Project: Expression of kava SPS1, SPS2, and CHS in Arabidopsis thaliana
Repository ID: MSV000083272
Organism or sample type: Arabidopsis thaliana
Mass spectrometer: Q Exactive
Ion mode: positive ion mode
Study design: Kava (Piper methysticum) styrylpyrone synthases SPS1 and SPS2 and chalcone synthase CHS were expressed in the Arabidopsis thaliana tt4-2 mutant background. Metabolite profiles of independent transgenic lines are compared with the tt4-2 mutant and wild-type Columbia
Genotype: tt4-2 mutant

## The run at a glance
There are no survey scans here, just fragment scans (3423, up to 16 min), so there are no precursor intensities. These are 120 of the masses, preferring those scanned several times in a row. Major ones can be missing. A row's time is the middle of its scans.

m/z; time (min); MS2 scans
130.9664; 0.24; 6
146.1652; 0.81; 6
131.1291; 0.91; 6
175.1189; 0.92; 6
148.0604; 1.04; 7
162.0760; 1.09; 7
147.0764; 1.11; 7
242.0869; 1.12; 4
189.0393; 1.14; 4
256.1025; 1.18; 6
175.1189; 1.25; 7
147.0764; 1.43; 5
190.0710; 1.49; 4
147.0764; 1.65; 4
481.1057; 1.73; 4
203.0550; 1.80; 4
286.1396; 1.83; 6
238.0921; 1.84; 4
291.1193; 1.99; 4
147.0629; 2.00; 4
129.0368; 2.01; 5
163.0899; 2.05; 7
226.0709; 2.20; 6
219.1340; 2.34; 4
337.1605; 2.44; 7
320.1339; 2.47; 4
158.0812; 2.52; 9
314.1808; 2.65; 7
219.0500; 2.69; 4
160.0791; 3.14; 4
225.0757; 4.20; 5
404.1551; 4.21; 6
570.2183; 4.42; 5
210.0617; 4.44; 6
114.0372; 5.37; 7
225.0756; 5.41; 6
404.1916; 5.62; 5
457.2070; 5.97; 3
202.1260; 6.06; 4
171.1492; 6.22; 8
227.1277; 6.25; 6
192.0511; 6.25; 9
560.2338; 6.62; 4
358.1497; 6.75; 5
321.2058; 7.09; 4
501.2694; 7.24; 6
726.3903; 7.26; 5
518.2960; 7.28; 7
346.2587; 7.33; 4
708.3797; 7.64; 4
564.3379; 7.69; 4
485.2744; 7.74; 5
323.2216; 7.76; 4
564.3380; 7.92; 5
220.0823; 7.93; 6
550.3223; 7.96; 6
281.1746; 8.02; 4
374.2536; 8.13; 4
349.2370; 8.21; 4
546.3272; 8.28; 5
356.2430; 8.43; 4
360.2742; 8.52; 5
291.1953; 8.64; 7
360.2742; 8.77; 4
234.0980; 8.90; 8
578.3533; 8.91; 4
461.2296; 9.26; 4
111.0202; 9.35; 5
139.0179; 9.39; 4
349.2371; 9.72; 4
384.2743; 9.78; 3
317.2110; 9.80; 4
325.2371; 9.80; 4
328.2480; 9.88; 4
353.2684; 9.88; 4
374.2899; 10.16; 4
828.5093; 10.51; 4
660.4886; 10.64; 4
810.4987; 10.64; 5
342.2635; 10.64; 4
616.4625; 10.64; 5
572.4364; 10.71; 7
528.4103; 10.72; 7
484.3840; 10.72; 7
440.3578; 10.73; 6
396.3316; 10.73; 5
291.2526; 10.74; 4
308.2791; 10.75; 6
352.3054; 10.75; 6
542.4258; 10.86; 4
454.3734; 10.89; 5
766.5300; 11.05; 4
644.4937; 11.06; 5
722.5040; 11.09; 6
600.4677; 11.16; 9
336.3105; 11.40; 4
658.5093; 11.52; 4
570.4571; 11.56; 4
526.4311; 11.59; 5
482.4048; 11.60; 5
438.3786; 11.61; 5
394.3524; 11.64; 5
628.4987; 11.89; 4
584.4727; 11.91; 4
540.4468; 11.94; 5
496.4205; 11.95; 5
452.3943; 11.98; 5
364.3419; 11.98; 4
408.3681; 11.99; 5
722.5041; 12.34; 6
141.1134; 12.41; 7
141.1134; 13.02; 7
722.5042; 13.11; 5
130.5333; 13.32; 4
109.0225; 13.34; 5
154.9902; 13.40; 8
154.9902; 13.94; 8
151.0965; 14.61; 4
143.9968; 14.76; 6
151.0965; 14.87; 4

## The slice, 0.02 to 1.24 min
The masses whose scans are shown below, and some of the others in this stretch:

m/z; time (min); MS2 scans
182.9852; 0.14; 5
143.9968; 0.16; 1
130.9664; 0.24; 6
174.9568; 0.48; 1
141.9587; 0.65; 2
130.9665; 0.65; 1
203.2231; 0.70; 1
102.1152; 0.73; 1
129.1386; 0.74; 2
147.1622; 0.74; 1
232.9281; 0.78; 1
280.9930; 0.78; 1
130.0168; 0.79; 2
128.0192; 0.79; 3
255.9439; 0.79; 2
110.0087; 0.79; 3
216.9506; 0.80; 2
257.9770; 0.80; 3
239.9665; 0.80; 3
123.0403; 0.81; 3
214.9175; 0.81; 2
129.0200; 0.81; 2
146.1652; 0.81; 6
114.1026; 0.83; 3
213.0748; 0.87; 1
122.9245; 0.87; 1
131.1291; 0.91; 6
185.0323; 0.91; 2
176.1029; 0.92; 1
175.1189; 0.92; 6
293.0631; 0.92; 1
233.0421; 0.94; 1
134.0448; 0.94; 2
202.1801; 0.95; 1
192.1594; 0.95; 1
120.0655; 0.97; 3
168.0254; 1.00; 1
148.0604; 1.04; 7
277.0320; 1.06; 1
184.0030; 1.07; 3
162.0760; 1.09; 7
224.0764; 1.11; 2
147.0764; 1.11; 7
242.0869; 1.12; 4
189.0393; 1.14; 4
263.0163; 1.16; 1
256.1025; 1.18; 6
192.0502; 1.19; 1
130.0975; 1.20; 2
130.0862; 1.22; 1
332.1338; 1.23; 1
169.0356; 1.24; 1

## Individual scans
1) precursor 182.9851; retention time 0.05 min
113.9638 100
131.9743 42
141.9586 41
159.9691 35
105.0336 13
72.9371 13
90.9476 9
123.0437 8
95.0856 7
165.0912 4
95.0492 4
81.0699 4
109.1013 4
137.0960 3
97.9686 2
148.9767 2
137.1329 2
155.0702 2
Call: Likely inorganic or metal-containing ion.

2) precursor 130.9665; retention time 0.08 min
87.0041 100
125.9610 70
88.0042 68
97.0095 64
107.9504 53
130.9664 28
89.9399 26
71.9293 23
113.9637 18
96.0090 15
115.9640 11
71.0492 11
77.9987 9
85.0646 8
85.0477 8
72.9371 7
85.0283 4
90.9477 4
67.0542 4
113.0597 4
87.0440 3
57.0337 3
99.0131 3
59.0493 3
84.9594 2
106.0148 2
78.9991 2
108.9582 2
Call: Reads as iron adduct ion (FeC2H5NO2+).

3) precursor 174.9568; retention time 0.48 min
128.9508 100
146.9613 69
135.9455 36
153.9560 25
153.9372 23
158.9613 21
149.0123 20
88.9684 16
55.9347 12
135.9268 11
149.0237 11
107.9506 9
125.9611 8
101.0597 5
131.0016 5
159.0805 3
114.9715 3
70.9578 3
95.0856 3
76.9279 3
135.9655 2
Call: Likely inorganic or metal-containing ion.

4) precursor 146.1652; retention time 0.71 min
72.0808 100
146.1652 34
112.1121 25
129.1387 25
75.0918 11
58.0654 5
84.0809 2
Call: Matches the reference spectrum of spermidine. Formula C7H19N3, ion [M+H]+, structure NCCCCNCCCN. Isomers are not excluded. Compound class: Organonitrogen compounds.
Peak assignments:
58.0654 C3H8N+ (C4H12N2 lost)
72.0808 C4H10N+ (C3H10N2 lost)
75.0918 C3H11N2+ (C4H9N lost)
129.1387 C7H17N2+ (NH3 lost)
146.1652 C7H20N3+ precursor

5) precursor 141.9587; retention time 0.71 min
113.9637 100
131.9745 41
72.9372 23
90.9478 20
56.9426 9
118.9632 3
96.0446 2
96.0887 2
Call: Likely inorganic or metal-containing ion.

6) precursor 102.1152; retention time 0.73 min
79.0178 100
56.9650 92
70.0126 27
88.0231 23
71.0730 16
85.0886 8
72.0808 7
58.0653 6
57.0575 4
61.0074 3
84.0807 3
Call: Mass differences fit CH5N to 71.0730. Low-mass fragments fit 72.0808 C4H10N+, 58.0653 C3H8N+. Formula: undetermined. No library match.

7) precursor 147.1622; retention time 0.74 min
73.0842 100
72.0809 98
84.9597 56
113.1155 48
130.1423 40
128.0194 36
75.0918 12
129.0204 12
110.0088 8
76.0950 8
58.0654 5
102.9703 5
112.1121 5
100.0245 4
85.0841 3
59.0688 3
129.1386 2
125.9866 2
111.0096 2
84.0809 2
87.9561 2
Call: Low-mass fragments fit 75.0918 C3H11N2+, 72.0809 C4H10N+, 58.0654 C3H8N+. Formula: undetermined. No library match.

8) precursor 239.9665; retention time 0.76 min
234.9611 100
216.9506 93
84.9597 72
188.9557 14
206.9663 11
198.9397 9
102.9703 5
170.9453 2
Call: Likely inorganic or metal-containing ion.

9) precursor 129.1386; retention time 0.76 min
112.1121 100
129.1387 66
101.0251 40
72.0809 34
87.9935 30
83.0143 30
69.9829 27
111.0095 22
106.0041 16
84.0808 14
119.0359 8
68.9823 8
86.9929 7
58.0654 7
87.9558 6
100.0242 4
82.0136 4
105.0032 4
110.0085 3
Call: Appears at about the same time as scan 4, and the two masses fit one molecule, C7H19N3, as [M+H]+ there and [M+H-NH3]+ here. That would make the ion C7H17N2+.

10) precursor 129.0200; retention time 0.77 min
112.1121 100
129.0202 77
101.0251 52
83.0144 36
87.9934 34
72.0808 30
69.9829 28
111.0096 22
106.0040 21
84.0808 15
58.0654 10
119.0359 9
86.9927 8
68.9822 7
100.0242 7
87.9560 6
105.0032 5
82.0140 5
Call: Mass differences fit H2O to 111.0096, CO to 101.0251, CH2O2 to 83.0144. Formula: undetermined. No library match.

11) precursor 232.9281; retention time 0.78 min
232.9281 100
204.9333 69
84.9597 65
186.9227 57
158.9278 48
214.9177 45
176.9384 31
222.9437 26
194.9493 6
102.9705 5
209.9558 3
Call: Likely inorganic or metal-containing ion.

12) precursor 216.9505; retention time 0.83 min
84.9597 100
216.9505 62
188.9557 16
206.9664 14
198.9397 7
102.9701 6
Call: Likely inorganic or metal-containing ion.

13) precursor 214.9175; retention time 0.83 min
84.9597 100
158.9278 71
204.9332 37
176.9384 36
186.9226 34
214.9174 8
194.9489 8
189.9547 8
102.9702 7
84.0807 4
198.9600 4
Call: Likely inorganic or metal-containing ion.

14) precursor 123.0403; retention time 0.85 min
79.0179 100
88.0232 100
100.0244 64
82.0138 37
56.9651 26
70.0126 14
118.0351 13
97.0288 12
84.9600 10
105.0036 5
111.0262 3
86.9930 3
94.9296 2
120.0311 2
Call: Formula: undetermined. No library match.

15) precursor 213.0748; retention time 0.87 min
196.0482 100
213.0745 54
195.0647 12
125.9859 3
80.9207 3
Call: Tentatively Arginine, NC(N)=NCCCC(N)C(=O)O (C6H14N4O2, [M+K]+). This ion alone may not settle the call.
Peak assignments:
195.0647 C6H12KN4O+ (H2O lost)
196.0482 C6H11KN3O2+ (NH3 lost)
213.0745 C6H14KN4O2+ precursor

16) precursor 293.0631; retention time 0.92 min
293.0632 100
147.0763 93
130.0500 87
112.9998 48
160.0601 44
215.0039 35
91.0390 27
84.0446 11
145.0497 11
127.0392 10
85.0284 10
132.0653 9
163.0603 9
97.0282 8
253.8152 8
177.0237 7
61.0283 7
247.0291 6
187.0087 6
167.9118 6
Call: Mass differences fit C6H12O6 to 112.9998. Low-mass fragments fit 163.0603 C6H11O5+, 147.0763 C5H11N2O3+, 145.0497 C6H9O4+, 132.0653 C5H10NO3+, 130.0500 C5H8NO3+, 127.0392 C6H7O3+, 97.0282 C5H5O2+, 91.0390 C3H7O3+, 85.0284 C4H5O2+, 84.0446 C4H6NO+, 61.0283 C2H5O2+. Formula: undetermined. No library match.

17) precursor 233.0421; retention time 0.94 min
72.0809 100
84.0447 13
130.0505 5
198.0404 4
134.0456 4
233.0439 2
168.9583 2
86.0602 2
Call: Low-mass fragments fit 84.0447 C4H6NO+, 72.0809 C4H10N+. Formula: undetermined. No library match.

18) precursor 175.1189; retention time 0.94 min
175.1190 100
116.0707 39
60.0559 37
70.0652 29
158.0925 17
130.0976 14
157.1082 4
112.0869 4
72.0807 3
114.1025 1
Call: Elutes with scan 15, and the two masses fit one molecule, C6H14N4O2, as [M+K]+ there and [M+H]+ here. C6H14N4O2, seen as [M+H]+. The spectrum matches Arginine, N(CCCC(N)C(=O)O)C(=N)N (MSI level 2). Isomers are not excluded. Class: Organic acids and derivatives / Carboxylic acids and derivatives.
Peak assignments:
70.0652 C4H8N+
72.0807 C4H10N+
112.0869 C5H10N3+ (CH5NO2 lost)
114.1025 C5H12N3+ (CH3NO2 lost)
116.0707 C5H10NO2+ (CH5N3 lost)
130.0976 C5H12N3O+ (CH3NO lost)
157.1082 C6H13N4O+ (H2O lost)
158.0925 C6H12N3O2+ (NH3 lost)
175.1190 C6H15N4O2+ precursor

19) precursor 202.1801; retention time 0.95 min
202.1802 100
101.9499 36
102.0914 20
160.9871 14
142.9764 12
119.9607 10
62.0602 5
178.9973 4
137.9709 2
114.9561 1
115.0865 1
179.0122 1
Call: The ion is C11H24NO2+.

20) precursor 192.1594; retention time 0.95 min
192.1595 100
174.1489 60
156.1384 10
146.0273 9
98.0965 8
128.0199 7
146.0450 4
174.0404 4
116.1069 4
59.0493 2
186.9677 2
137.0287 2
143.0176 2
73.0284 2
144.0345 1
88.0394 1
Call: Likely Triisopropanolamine, CC(O)CN(CC(C)O)CC(C)O (C9H21NO3, [M+H]+). Likely class: Organonitrogen compounds.
Ranked candidates for C9H21NO3 [M+H]+:
Triisopropanolamine, CC(O)CN(CC(C)O)CC(C)O, p=90%
something else, p=10%
Peak assignments:
59.0493 C3H7O+
98.0965 C6H12N+
116.1069 C6H14NO+ (C3H8O2 lost)
156.1384 C9H18NO+ (2 H2O lost)
174.1489 C9H20NO2+ (H2O lost)
192.1595 C9H22NO3+ precursor

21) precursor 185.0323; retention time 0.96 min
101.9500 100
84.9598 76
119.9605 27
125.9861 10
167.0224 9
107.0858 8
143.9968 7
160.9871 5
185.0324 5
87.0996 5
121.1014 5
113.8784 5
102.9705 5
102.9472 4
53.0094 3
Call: The ion is C5H10KN2O3+. This ion alone may not settle the call. Some main peaks are unassigned, so the spectrum may be mixed.

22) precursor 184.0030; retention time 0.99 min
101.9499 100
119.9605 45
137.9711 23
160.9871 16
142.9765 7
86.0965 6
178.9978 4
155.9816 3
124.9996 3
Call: Likely inorganic or metal-containing ion.

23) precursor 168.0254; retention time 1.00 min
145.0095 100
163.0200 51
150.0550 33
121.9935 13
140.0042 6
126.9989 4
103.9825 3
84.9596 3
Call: Reads as magnesium adduct ion (MgC4H6N3O3+).

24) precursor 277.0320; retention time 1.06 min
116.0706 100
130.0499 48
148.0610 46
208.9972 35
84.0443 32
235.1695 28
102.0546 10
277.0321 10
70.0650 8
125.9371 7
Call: The ion is C8H14KO8+. This ion alone may not settle the call. Some main peaks are unassigned, so the spectrum may be mixed.

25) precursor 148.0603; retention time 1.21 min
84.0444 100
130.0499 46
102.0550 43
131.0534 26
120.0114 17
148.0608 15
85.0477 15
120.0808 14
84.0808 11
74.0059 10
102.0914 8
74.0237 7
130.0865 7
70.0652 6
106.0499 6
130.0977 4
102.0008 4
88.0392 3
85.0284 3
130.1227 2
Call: Likely glutamic acid, NC(CCC(=O)O)C(=O)O (C5H9NO4, [M+H]+). Likely class: Carboxylic acids and derivatives.
Ranked candidates for C5H9NO4 [M+H]+:
glutamic acid, NC(CCC(=O)O)C(=O)O, p=89%
something else, p=11%
Peak assignments:
70.0652 C4H8N+ (CH2O4 lost)
74.0237 C2H4NO2+ (C3H6O2 lost)
84.0444 C4H6NO+ (CH2O2 + H2O lost)
102.0550 C4H8NO2+ (CH2O2 lost)
106.0499 C3H8NO3+ (C2H2O lost)
130.0499 C5H8NO3+ (H2O lost)
148.0608 C5H10NO4+ precursor

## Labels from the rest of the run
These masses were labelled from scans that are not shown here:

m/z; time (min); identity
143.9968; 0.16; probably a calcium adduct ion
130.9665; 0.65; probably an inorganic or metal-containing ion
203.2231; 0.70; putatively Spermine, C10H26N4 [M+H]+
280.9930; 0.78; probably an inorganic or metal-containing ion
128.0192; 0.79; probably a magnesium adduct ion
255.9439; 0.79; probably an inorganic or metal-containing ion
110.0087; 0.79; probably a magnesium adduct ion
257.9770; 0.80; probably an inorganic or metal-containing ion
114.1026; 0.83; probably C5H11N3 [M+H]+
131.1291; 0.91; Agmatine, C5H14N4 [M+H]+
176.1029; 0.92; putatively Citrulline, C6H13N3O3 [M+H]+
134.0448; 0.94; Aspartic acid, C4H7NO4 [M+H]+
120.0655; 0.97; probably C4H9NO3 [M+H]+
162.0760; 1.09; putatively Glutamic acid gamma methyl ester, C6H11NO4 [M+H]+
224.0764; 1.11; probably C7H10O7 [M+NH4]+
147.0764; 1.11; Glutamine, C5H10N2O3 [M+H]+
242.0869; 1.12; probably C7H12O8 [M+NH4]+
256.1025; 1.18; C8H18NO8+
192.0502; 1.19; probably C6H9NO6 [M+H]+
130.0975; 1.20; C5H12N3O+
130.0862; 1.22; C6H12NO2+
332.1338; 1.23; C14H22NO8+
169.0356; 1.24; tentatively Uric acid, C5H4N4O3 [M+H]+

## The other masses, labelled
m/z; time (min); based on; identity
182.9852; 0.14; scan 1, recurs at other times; probably an inorganic or metal-containing ion (perhaps background, or a peak's tail)
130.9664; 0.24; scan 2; probably an iron adduct ion
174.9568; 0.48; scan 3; probably an inorganic or metal-containing ion
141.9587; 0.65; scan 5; probably an inorganic or metal-containing ion
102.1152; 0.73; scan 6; unknown
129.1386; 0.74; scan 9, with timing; probably [M+H-NH3]+ of the molecule that gives 146.1652 (putatively spermidine)
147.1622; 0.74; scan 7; unknown
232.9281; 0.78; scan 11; probably an inorganic or metal-containing ion
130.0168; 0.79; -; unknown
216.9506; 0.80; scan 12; probably an inorganic or metal-containing ion
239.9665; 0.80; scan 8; probably an inorganic or metal-containing ion
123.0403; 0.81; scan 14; unknown
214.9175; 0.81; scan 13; probably an inorganic or metal-containing ion
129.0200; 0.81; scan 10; unknown
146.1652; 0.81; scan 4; putatively spermidine, C7H19N3 [M+H]+
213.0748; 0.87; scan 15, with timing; probably [M+K]+ of the molecule that gives 175.1189 (putatively Arginine)
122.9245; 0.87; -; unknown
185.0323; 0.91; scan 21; probably C5H10KN2O3+ (the spectrum may be mixed)
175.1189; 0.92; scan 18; putatively Arginine, C6H14N4O2 [M+H]+
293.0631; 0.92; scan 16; unknown
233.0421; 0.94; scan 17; unknown
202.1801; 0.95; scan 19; probably C11H24NO2+
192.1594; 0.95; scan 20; likely Triisopropanolamine, C9H21NO3 [M+H]+, usually a lab contaminant
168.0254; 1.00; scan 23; probably a magnesium adduct ion
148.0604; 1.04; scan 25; likely glutamic acid, C5H9NO4 [M+H]+
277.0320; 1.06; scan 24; probably C8H14KO8+ (the spectrum may be mixed)
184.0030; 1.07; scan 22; probably an inorganic or metal-containing ion
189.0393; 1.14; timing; probably [M+H-2H2O]+ of the molecule that gives 242.0869 (C7H12O8)
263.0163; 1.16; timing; probably [M+K]+ of the molecule that gives 242.0869 (C7H12O8)

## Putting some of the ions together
- At 0.81 min, 2 masses probably come from one molecule, putatively spermidine (C7H19N3): 146.1652 [M+H]+ and 129.1386 [M+H-NH3]+.
- At 0.92 min, 2 masses probably come from one molecule, putatively Arginine (C6H14N4O2): 175.1189 [M+H]+ and 213.0748 [M+K]+.
- At 1.12 min, 3 masses probably come from one molecule, C7H12O8: 242.0869 [M+NH4]+, 263.0163 [M+K]+ and 189.0393 [M+H-2H2O]+.